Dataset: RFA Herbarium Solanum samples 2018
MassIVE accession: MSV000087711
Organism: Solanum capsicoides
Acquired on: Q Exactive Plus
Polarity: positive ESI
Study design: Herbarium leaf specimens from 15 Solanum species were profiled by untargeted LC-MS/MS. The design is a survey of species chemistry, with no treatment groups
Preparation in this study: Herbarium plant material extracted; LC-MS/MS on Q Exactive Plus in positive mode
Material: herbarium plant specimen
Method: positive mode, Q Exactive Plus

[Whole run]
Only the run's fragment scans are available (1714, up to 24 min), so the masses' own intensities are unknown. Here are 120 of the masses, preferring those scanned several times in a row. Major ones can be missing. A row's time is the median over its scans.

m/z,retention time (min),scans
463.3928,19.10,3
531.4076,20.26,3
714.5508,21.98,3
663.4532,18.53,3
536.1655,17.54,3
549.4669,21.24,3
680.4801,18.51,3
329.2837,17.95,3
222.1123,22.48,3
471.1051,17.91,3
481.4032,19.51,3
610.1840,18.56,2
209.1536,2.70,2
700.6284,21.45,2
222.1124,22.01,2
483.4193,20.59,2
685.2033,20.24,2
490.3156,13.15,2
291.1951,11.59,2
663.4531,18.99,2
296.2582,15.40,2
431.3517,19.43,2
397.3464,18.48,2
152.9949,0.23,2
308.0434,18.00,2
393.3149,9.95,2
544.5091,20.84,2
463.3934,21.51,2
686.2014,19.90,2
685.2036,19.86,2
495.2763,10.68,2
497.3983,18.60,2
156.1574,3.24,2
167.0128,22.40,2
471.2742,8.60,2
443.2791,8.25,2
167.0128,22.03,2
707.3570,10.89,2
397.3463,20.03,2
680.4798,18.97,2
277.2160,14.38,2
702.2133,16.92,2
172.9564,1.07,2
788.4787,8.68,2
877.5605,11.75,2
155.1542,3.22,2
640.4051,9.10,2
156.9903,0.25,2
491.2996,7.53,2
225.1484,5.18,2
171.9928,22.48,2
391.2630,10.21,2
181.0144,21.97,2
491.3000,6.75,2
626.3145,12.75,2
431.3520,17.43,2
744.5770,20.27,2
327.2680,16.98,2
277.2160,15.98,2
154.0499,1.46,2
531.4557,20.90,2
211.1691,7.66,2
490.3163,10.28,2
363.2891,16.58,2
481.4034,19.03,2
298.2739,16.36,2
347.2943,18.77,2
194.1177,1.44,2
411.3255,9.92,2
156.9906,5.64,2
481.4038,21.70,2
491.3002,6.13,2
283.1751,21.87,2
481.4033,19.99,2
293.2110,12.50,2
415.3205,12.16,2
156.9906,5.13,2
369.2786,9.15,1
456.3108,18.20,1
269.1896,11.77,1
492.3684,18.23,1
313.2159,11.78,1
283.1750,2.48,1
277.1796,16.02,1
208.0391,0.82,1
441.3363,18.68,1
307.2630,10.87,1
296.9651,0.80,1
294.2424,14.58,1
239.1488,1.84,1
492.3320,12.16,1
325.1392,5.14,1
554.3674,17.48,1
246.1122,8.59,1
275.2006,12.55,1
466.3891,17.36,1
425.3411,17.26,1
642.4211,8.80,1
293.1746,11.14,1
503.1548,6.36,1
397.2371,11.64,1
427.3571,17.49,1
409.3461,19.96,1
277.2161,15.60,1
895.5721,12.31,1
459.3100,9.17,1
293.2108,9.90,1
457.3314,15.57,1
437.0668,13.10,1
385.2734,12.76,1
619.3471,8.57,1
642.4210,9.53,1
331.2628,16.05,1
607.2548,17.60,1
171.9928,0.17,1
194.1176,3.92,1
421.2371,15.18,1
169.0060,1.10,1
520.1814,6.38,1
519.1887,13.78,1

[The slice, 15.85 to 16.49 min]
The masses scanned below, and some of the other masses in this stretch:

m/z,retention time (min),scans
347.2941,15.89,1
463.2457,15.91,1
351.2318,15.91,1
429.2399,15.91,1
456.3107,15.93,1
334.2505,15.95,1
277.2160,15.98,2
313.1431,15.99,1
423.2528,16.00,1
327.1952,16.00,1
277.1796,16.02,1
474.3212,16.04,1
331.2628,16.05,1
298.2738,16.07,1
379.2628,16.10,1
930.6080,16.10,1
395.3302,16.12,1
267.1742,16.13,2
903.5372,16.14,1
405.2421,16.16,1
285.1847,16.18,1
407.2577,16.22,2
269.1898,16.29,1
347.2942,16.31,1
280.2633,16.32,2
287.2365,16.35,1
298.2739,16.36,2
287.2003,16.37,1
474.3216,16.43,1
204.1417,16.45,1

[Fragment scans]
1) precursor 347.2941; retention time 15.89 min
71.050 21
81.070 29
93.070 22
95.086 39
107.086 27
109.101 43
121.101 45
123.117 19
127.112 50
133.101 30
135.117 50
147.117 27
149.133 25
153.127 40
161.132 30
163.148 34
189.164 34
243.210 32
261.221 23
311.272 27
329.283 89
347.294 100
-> Composition C23H39O2+; not identified further. (p = 0.99).
Assigned peaks: m/z 347.294 C23H39O2+ precursor; m/z 329.283 C23H37O+ loss of H2O; m/z 261.221 C18H29O+ loss of C5H10O; m/z 243.210 C18H27+; m/z 189.164 C14H21+; m/z 163.148 C12H19+; m/z 161.132 C12H17+; m/z 153.127 C10H17O+; m/z 149.133 C11H17+; m/z 147.117 C11H15+; m/z 135.117 C10H15+; m/z 133.101 C10H13+; m/z 127.112 C8H15O+; m/z 123.117 C9H15+; m/z 109.101 C8H13+; m/z 107.086 C8H11+; m/z 95.086 C7H11+; m/z 93.070 C7H9+; m/z 81.070 C6H9+; m/z 71.050 C4H7O+

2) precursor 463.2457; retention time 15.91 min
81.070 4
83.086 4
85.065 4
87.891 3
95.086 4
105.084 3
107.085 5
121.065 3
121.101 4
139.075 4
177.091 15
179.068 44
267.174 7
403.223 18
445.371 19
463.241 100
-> By mass alone: 139.075 C8H11O2+, 121.065 C8H9O+, 107.085 C8H11+, 81.070 C6H9+. No formula scored well. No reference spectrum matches.

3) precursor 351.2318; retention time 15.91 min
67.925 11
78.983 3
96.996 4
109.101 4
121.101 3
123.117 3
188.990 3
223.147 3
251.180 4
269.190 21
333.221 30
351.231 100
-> Likely formula C24H30O2 ([M+H]+, ion C24H31O2+). (p = 0.90).
Assigned peaks: m/z 351.231 C24H31O2+ precursor; m/z 333.221 C24H29O+ loss of H2O; m/z 269.190 C19H25O+ loss of C5H6O; m/z 251.180 C19H23+; m/z 123.117 C9H15+; m/z 109.101 C8H13+
Ranked candidates: CC(=Cc1ccc(CO)cc1)c1ccc2c(c1)C(C)(C)C(O)CC2(C)C as [M+H]+: 0.44; CC12CCC(=O)C=C1C1(CC1)CC1C3=CCC4(C)CCC(=O)C34CCC12 as [M+H]+: 0.05; CC12CCC(=O)C=C1C1CC1C1C2CCC2(C)C1C1CC1C21CCC(O)O1 as [M+H-H2O]+: 0.04; not listed: 0.47

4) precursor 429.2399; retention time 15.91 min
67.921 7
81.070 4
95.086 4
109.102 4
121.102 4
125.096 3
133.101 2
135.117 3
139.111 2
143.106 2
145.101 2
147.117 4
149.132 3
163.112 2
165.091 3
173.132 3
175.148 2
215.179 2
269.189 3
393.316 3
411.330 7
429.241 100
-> Composition C27H34NaO3+; not identified further. Another ion of the same compound would help confirm this. (p = 0.98).
Assigned peaks: m/z 429.241 C27H34NaO3+ precursor; m/z 269.189 C19H25O+; m/z 215.179 C16H23+; m/z 175.148 C13H19+; m/z 173.132 C13H17+; m/z 165.091 C10H13O2+; m/z 163.112 C11H15O+; m/z 149.132 C11H17+; m/z 147.117 C11H15+; m/z 145.101 C11H13+; m/z 143.106 C8H15O2+; m/z 139.111 C9H15O+; m/z 135.117 C10H15+; m/z 133.101 C10H13+; m/z 125.096 C8H13O+; m/z 109.102 C8H13+; m/z 95.086 C7H11+; m/z 81.070 C6H9+

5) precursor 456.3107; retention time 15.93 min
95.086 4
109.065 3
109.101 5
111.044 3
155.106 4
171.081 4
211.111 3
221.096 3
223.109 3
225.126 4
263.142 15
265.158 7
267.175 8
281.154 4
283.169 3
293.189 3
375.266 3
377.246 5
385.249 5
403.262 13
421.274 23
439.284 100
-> Composition C28H42NO4+; not identified further. (p = 0.97).
Assigned peaks: m/z 439.284 C28H39O4+ loss of NH3; m/z 421.274 C28H37O3+ loss of H2O + NH3; m/z 403.262 C28H35O2+ loss of 2 H2O + NH3; m/z 267.175 C19H23O+; m/z 265.158 C19H21O+; m/z 225.126 C16H17O+; m/z 171.081 C12H11O+; m/z 109.101 C8H13+

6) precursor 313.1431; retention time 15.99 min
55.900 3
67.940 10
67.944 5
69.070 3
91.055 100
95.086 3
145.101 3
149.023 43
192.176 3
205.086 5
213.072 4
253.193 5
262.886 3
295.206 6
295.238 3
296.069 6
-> Benzyl butyl phthalate, CCCCOC(=O)c1ccccc1C(=O)OCc1ccccc1 or a close isomer (C19H20O4, [M+H]+). (p = 0.91). Likely class: Benzene and substituted derivatives.
Assigned peaks: m/z 205.086 C12H13O3+; m/z 149.023 C8H5O3+; m/z 91.055 C7H7+

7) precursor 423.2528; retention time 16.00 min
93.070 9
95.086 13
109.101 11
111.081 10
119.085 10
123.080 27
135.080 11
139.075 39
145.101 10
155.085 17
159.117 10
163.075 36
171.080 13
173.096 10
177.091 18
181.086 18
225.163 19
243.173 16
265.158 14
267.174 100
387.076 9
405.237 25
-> Candidate ion formulas, none certain: C27H35O4+ 0.87. Assuming C27H35O4+: fragment formulas: 267.174 C19H23O+, 265.158 C19H21O+, 225.163 C17H21+, 181.086 C10H13O3+, 177.091 C11H13O2+, 173.096 C12H13O+, 171.080 C12H11O+, 163.075 C10H11O2+, 159.117 C12H15+, 155.085 C12H11+, 145.101 C11H13+, 139.075 C8H11O2+, 135.080 C9H11O+, 123.080 C8H11O+, 119.085 C9H11+, 111.081 C7H11O+, 109.101 C8H13+, 95.086 C7H11+, 93.070 C7H9+. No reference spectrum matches.

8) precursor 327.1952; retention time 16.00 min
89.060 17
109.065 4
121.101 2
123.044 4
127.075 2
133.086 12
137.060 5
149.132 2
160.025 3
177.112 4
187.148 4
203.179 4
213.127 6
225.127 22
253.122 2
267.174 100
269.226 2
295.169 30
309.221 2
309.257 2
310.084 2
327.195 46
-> Composition C21H27O3+; not identified further. (p = 1.00).
Assigned peaks: m/z 327.195 C21H27O3+ precursor; m/z 295.169 C20H23O2+ loss of CH4O; m/z 267.174 C19H23O+ loss of C2H4O2; m/z 225.127 C16H17O+; m/z 213.127 C15H17O+; m/z 203.179 C15H23+; m/z 137.060 C8H9O2+; m/z 123.044 C7H7O2+
Ranked candidates: COC(=O)C1(C)CCCC2(C)C1=CC(=O)c1cc(C(C)C)ccc12 as [M+H]+: 0.44; COC(=O)C1(C)CCCC2(C)c3ccc(C(C)C)cc3C(=O)C(O)C12 as [M+H-H2O]+: 0.06; not listed: 0.50

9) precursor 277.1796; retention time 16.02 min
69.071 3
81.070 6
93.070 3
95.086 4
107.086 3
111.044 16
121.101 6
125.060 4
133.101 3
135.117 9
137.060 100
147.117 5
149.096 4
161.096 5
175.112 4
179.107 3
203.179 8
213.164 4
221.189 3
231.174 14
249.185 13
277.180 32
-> Composition C17H25O3+; not identified further. (p = 1.00).
Assigned peaks: m/z 277.180 C17H25O3+ precursor; m/z 249.185 C16H25O2+ loss of CO; m/z 231.174 C16H23O+ loss of CH2O2; m/z 203.179 C15H23+ loss of C2H2O3; m/z 161.096 C11H13O+; m/z 149.096 C10H13O+; m/z 147.117 C11H15+; m/z 137.060 C8H9O2+; m/z 135.117 C10H15+; m/z 111.044 C6H7O2+; m/z 95.086 C7H11+; m/z 81.070 C6H9+

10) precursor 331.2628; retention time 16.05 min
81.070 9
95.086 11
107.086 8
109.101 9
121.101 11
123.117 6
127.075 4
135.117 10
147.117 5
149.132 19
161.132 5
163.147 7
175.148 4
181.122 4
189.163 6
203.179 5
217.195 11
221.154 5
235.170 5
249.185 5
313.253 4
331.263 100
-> A weak lead: FA 22:4;O, C22H36O3, [M+H-H2O]+. (p = 0.79).
Assigned peaks: m/z 331.263 C22H35O2+ precursor; m/z 313.253 C22H33O+ loss of H2O; m/z 249.185 C16H25O2+ loss of C6H10; m/z 235.170 C15H23O2+ loss of C7H12; m/z 221.154 C14H21O2+; m/z 217.195 C16H25+; m/z 203.179 C15H23+; m/z 189.163 C14H21+; m/z 181.122 C11H17O2+; m/z 175.148 C13H19+; m/z 163.147 C12H19+; m/z 161.132 C12H17+; m/z 149.132 C11H17+; m/z 147.117 C11H15+; m/z 135.117 C10H15+; m/z 127.075 C7H11O2+; m/z 123.117 C9H15+; m/z 109.101 C8H13+; m/z 107.086 C8H11+; m/z 95.086 C7H11+; m/z 81.070 C6H9+

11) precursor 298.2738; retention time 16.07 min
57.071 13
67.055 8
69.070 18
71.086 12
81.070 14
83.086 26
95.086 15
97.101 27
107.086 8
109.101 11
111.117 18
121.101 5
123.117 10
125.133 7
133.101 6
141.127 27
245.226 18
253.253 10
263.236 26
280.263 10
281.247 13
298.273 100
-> Composition C18H36NO2+; not identified further. (p = 1.00).
Assigned peaks: m/z 298.273 C18H36NO2+ precursor; m/z 281.247 C18H33O2+ loss of NH3; m/z 280.263 C18H34NO+ loss of H2O; m/z 263.236 C18H31O+ loss of H2O + NH3; m/z 253.253 C17H33O+ loss of CH3NO; m/z 245.226 C18H29+ loss of 2 H2O + NH3; m/z 141.127 C9H17O+; m/z 133.101 C10H13+; m/z 125.133 C9H17+; m/z 123.117 C9H15+; m/z 111.117 C8H15+; m/z 109.101 C8H13+; m/z 107.086 C8H11+; m/z 97.101 C7H13+; m/z 95.086 C7H11+; m/z 83.086 C6H11+; m/z 81.070 C6H9+; m/z 71.086 C5H11+; m/z 69.070 C5H9+; m/z 67.055 C5H7+; m/z 57.071 C4H9+

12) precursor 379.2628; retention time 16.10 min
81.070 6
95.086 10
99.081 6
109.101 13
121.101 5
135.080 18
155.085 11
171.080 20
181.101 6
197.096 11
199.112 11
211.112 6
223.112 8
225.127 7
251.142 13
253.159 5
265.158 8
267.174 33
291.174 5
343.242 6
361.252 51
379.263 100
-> Composition C26H35O2+; not identified further. (p = 0.95).
Assigned peaks: m/z 379.263 C26H35O2+ precursor; m/z 361.252 C26H33O+ loss of H2O; m/z 343.242 C26H31+ loss of 2 H2O; m/z 291.174 C21H23O+ loss of C5H12O; m/z 267.174 C19H23O+; m/z 265.158 C19H21O+; m/z 253.159 C18H21O+; m/z 251.142 C18H19O+; m/z 225.127 C16H17O+; m/z 223.112 C16H15O+; m/z 211.112 C15H15O+; m/z 199.112 C14H15O+; m/z 197.096 C14H13O+; m/z 181.101 C14H13+; m/z 171.080 C12H11O+; m/z 155.085 C12H11+; m/z 135.080 C9H11O+; m/z 109.101 C8H13+; m/z 99.081 C6H11O+; m/z 95.086 C7H11+; m/z 81.070 C6H9+

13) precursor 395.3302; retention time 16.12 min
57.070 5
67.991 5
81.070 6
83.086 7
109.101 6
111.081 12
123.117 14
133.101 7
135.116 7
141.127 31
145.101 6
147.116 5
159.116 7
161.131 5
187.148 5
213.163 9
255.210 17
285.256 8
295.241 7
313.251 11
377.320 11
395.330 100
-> Ion formula probably C28H43O+. (p = 0.86). Likely class: Steroids and steroid derivatives.
Assigned peaks: m/z 395.330 C28H43O+ precursor; m/z 377.320 C28H41+ loss of H2O; m/z 295.241 C22H31+; m/z 255.210 C19H27+; m/z 213.163 C16H21+; m/z 187.148 C14H19+; m/z 159.116 C12H15+; m/z 147.116 C11H15+; m/z 145.101 C11H13+; m/z 141.127 C9H17O+; m/z 135.116 C10H15+; m/z 133.101 C10H13+; m/z 123.117 C9H15+; m/z 111.081 C7H11O+; m/z 109.101 C8H13+; m/z 83.086 C6H11+; m/z 81.070 C6H9+; m/z 57.070 C4H9+

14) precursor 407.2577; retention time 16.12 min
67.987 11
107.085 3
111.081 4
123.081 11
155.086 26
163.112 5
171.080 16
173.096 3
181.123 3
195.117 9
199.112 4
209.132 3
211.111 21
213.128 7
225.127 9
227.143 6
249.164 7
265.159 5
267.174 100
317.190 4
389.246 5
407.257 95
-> Composition C27H35O3+; not identified further. (p = 0.98). Likely class: Steroids and steroid derivatives.
Assigned peaks: m/z 407.257 C27H35O3+ precursor; m/z 267.174 C19H23O+; m/z 265.159 C19H21O+; m/z 249.164 C19H21+; m/z 227.143 C16H19O+; m/z 225.127 C16H17O+; m/z 213.128 C15H17O+; m/z 211.111 C15H15O+; m/z 195.117 C15H15+; m/z 171.080 C12H11O+; m/z 163.112 C11H15O+; m/z 155.086 C12H11+; m/z 123.081 C8H11O+; m/z 111.081 C7H11O+

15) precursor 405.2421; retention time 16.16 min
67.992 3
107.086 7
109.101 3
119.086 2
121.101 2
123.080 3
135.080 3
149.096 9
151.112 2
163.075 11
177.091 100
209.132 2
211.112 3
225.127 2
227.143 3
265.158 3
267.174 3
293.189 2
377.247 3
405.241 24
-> Ion formula probably C27H33O3+. (p = 0.87).
Assigned peaks: m/z 405.241 C27H33O3+ precursor; m/z 177.091 C11H13O2+; m/z 163.075 C10H11O2+; m/z 149.096 C10H13O+; m/z 107.086 C8H11+

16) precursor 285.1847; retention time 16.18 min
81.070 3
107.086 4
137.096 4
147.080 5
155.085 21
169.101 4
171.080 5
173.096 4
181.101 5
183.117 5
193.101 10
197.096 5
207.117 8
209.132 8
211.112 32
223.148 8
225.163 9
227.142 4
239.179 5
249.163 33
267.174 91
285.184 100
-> Composition C19H25O2+; not identified further. (p = 1.00).
Assigned peaks: m/z 285.184 C19H25O2+ precursor; m/z 267.174 C19H23O+ loss of H2O; m/z 249.163 C19H21+ loss of 2 H2O; m/z 239.179 C18H23+ loss of CH2O2; m/z 227.142 C16H19O+ loss of C3H6O; m/z 225.163 C17H21+ loss of C2H4O2; m/z 223.148 C17H19+ loss of C2H6O2; m/z 211.112 C15H15O+ loss of C4H10O; m/z 209.132 C16H17+ loss of C3H8O2; m/z 207.117 C16H15+; m/z 197.096 C14H13O+ loss of C5H12O; m/z 183.117 C14H15+; m/z 181.101 C14H13+; m/z 173.096 C12H13O+; m/z 171.080 C12H11O+; m/z 169.101 C13H13+; m/z 155.085 C12H11+; m/z 147.080 C10H11O+; m/z 137.096 C9H13O+

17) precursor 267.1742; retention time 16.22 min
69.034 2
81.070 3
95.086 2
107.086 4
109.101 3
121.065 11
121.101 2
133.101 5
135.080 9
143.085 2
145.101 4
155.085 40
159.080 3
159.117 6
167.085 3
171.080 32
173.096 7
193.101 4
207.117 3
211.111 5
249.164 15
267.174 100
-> Composition C19H23O+; not identified further. (p = 1.00). Likely class: Steroids and steroid derivatives.
Assigned peaks: m/z 267.174 C19H23O+ precursor; m/z 249.164 C19H21+ loss of H2O; m/z 211.111 C15H15O+ loss of C4H8; m/z 207.117 C16H15+ loss of C3H8O; m/z 193.101 C15H13+ loss of C4H10O; m/z 173.096 C12H13O+ loss of C7H10; m/z 171.080 C12H11O+ loss of C7H12; m/z 167.085 C13H11+; m/z 159.117 C12H15+; m/z 159.080 C11H11O+; m/z 155.085 C12H11+; m/z 145.101 C11H13+; m/z 143.085 C11H11+; m/z 135.080 C9H11O+; m/z 133.101 C10H13+; m/z 121.065 C8H9O+; m/z 109.101 C8H13+; m/z 107.086 C8H11+; m/z 95.086 C7H11+; m/z 81.070 C6H9+; m/z 69.034 C4H5O+

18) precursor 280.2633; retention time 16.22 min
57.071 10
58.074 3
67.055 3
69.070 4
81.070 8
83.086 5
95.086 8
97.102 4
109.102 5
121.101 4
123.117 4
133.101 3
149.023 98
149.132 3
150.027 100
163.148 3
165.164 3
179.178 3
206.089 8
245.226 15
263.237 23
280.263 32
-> Ion formula probably C18H34NO+. Some main peaks are unassigned, so the spectrum may be mixed.

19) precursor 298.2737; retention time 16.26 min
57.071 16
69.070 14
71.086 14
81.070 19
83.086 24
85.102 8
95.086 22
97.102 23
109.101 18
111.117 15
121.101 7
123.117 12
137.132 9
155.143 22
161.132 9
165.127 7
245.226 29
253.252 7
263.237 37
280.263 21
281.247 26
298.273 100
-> Composition C18H36NO2+; not identified further. (p = 1.00).
Assigned peaks: m/z 298.273 C18H36NO2+ precursor; m/z 281.247 C18H33O2+ loss of NH3; m/z 280.263 C18H34NO+ loss of H2O; m/z 263.237 C18H31O+ loss of H2O + NH3; m/z 253.252 C17H33O+ loss of CH3NO; m/z 245.226 C18H29+ loss of 2 H2O + NH3; m/z 161.132 C12H17+; m/z 155.143 C10H19O+; m/z 137.132 C10H17+; m/z 123.117 C9H15+; m/z 111.117 C8H15+; m/z 109.101 C8H13+; m/z 97.102 C7H13+; m/z 95.086 C7H11+; m/z 85.102 C6H13+; m/z 83.086 C6H11+; m/z 81.070 C6H9+; m/z 71.086 C5H11+; m/z 69.070 C5H9+; m/z 57.071 C4H9+

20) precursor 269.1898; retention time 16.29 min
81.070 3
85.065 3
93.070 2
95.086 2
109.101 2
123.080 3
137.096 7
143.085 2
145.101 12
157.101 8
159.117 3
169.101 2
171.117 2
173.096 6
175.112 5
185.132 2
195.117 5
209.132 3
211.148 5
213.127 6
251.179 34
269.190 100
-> Composition C19H25O+; not identified further. (p = 1.00).
Assigned peaks: m/z 269.190 C19H25O+ precursor; m/z 251.179 C19H23+ loss of H2O; m/z 213.127 C15H17O+ loss of C4H8; m/z 211.148 C16H19+ loss of C3H6O; m/z 209.132 C16H17+ loss of C3H8O; m/z 195.117 C15H15+ loss of C4H10O; m/z 185.132 C14H17+ loss of C5H8O; m/z 175.112 C12H15O+ loss of C7H10; m/z 173.096 C12H13O+ loss of C7H12; m/z 171.117 C13H15+ loss of C6H10O; m/z 169.101 C13H13+; m/z 159.117 C12H15+; m/z 157.101 C12H13+; m/z 145.101 C11H13+; m/z 143.085 C11H11+; m/z 137.096 C9H13O+; m/z 123.080 C8H11O+; m/z 109.101 C8H13+; m/z 95.086 C7H11+; m/z 93.070 C7H9+; m/z 85.065 C5H9O+; m/z 81.070 C6H9+

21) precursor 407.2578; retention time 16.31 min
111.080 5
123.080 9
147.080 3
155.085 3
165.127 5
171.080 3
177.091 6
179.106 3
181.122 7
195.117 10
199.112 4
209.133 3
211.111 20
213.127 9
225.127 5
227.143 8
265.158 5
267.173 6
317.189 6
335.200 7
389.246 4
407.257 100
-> Composition C27H35O3+; not identified further. (p = 1.00).
Assigned peaks: m/z 407.257 C27H35O3+ precursor; m/z 335.200 C23H27O2+ loss of C4H8O; m/z 317.189 C23H25O+ loss of C4H10O2; m/z 227.143 C16H19O+; m/z 225.127 C16H17O+; m/z 213.127 C15H17O+; m/z 211.111 C15H15O+; m/z 209.133 C16H17+; m/z 199.112 C14H15O+; m/z 195.117 C15H15+; m/z 181.122 C11H17O2+; m/z 179.106 C11H15O2+; m/z 177.091 C11H13O2+; m/z 171.080 C12H11O+; m/z 165.127 C11H17O+; m/z 155.085 C12H11+; m/z 147.080 C10H11O+; m/z 123.080 C8H11O+; m/z 111.080 C7H11O+

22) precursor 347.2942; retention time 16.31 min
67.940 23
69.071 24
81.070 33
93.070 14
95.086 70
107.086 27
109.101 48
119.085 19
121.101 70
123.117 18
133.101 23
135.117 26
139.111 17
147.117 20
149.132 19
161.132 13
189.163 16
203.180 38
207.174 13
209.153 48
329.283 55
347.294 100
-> Composition C23H39O2+; not identified further. (p = 0.99).
Assigned peaks: m/z 347.294 C23H39O2+ precursor; m/z 329.283 C23H37O+ loss of H2O; m/z 209.153 C13H21O2+; m/z 207.174 C14H23O+; m/z 203.180 C15H23+; m/z 189.163 C14H21+; m/z 161.132 C12H17+; m/z 149.132 C11H17+; m/z 147.117 C11H15+; m/z 139.111 C9H15O+; m/z 135.117 C10H15+; m/z 133.101 C10H13+; m/z 123.117 C9H15+; m/z 119.085 C9H11+; m/z 109.101 C8H13+; m/z 107.086 C8H11+; m/z 95.086 C7H11+; m/z 93.070 C7H9+; m/z 81.070 C6H9+; m/z 69.071 C5H9+

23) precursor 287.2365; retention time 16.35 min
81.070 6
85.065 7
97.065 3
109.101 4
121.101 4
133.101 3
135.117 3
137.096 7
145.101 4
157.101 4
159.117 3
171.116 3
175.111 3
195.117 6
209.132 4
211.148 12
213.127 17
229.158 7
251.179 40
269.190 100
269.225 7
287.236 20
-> Ion formula probably C20H31O+. Some main peaks are unassigned, so the spectrum may be mixed.

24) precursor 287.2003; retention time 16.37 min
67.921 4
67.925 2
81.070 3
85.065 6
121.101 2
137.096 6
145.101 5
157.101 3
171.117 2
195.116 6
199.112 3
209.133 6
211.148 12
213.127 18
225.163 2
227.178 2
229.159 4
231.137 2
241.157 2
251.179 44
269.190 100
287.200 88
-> Likely formula C19H26O2 ([M+H]+, ion C19H27O2+). (p = 0.84).
Assigned peaks: m/z 287.200 C19H27O2+ precursor; m/z 269.190 C19H25O+ loss of H2O; m/z 251.179 C19H23+ loss of 2 H2O; m/z 229.159 C16H21O+ loss of C3H6O; m/z 213.127 C15H17O+ loss of C4H10O; m/z 211.148 C16H19+ loss of C3H8O2; m/z 209.133 C16H17+; m/z 145.101 C11H13+; m/z 137.096 C9H13O+; m/z 85.065 C5H9O+
Ranked candidates for C19H26O2 [M+H]+: CC12CCC(O)CC1=CCC1=C2CCC2(C)C(=O)CCC12: 0.35; CC1=C2CC3(C)C(=O)CCC3C3CCC(=O)C(C)(CC1)C23: 0.04; CC12CCC3C(CC=C4CCCC(=O)C43C)C1CCC2=O: 0.04; not listed: 0.57

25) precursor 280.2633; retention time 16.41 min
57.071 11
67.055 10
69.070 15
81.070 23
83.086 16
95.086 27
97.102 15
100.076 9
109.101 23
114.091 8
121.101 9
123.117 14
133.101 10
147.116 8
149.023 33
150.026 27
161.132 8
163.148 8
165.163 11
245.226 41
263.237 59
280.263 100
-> Composition C18H34NO+; not identified further. (p = 1.00).
Assigned peaks: m/z 280.263 C18H34NO+ precursor; m/z 263.237 C18H31O+ loss of NH3; m/z 245.226 C18H29+ loss of H2O + NH3; m/z 165.163 C12H21+; m/z 163.148 C12H19+; m/z 147.116 C11H15+; m/z 133.101 C10H13+; m/z 123.117 C9H15+; m/z 114.091 C6H12NO+; m/z 109.101 C8H13+; m/z 100.076 C5H10NO+; m/z 97.102 C7H13+; m/z 95.086 C7H11+; m/z 83.086 C6H11+; m/z 81.070 C6H9+; m/z 69.070 C5H9+; m/z 67.055 C5H7+; m/z 57.071 C4H9+

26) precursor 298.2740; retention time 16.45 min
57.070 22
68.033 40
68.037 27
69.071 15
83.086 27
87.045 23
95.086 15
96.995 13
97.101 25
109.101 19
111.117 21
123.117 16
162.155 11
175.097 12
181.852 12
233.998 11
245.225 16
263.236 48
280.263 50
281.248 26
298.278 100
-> Composition C18H36NO2+; not identified further. (p = 0.99).
Assigned peaks: m/z 298.278 C18H36NO2+ precursor; m/z 281.248 C18H33O2+ loss of NH3; m/z 280.263 C18H34NO+ loss of H2O; m/z 123.117 C9H15+; m/z 111.117 C8H15+; m/z 109.101 C8H13+; m/z 97.101 C7H13+; m/z 95.086 C7H11+; m/z 87.045 C4H7O2+; m/z 83.086 C6H11+; m/z 69.071 C5H9+; m/z 57.070 C4H9+

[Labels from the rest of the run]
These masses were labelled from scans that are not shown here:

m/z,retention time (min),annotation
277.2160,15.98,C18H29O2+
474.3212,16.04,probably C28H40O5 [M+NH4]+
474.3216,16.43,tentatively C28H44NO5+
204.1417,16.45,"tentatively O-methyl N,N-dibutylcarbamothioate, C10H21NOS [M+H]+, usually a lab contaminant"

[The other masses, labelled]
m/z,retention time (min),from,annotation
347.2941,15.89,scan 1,C23H39O2+
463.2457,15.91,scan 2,unlabelled
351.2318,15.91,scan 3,probably C24H30O2 [M+H]+
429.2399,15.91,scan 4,probably C27H34NaO3+
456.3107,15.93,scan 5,C28H42NO4+
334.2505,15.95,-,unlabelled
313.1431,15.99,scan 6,"Benzyl butyl phthalate or an isomer, C19H20O4 [M+H]+, usually a lab contaminant"
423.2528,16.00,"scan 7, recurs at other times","unlabelled (perhaps background, or a peak's tail)"
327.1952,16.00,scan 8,C21H27O3+
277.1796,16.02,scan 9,C17H25O3+
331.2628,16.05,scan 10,"tentatively FA 22:4;O, C22H36O3 [M+H-H2O]+"
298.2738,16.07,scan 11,C18H36NO2+
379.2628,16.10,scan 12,C26H35O2+
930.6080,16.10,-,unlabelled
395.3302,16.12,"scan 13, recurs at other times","tentatively C28H43O+ (perhaps background, or a peak's tail)"
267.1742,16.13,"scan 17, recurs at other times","C19H23O+ (perhaps background, or a peak's tail)"
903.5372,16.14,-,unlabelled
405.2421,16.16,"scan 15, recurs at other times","tentatively C27H33O3+ (perhaps background, or a peak's tail)"
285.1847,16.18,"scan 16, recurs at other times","C19H25O2+ (perhaps background, or a peak's tail)"
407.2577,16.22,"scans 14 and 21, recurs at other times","C27H35O3+ (perhaps background, or a peak's tail)"
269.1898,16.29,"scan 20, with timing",probably [M+H-H2O]+ of the molecule that gives 287.2003 (C19H26O2)
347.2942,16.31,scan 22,C23H39O2+
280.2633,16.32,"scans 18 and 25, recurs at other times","tentatively C18H34NO+ (the spectrum may be mixed) (perhaps background, or a peak's tail)"
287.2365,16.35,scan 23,tentatively C20H31O+ (the spectrum may be mixed)
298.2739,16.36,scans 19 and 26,C18H36NO2+
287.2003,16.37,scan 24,probably C19H26O2 [M+H]+

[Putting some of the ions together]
- At 16.37 min, 2 masses probably come from one molecule, C19H26O2: 287.2003 [M+H]+ and 269.1898 [M+H-H2O]+.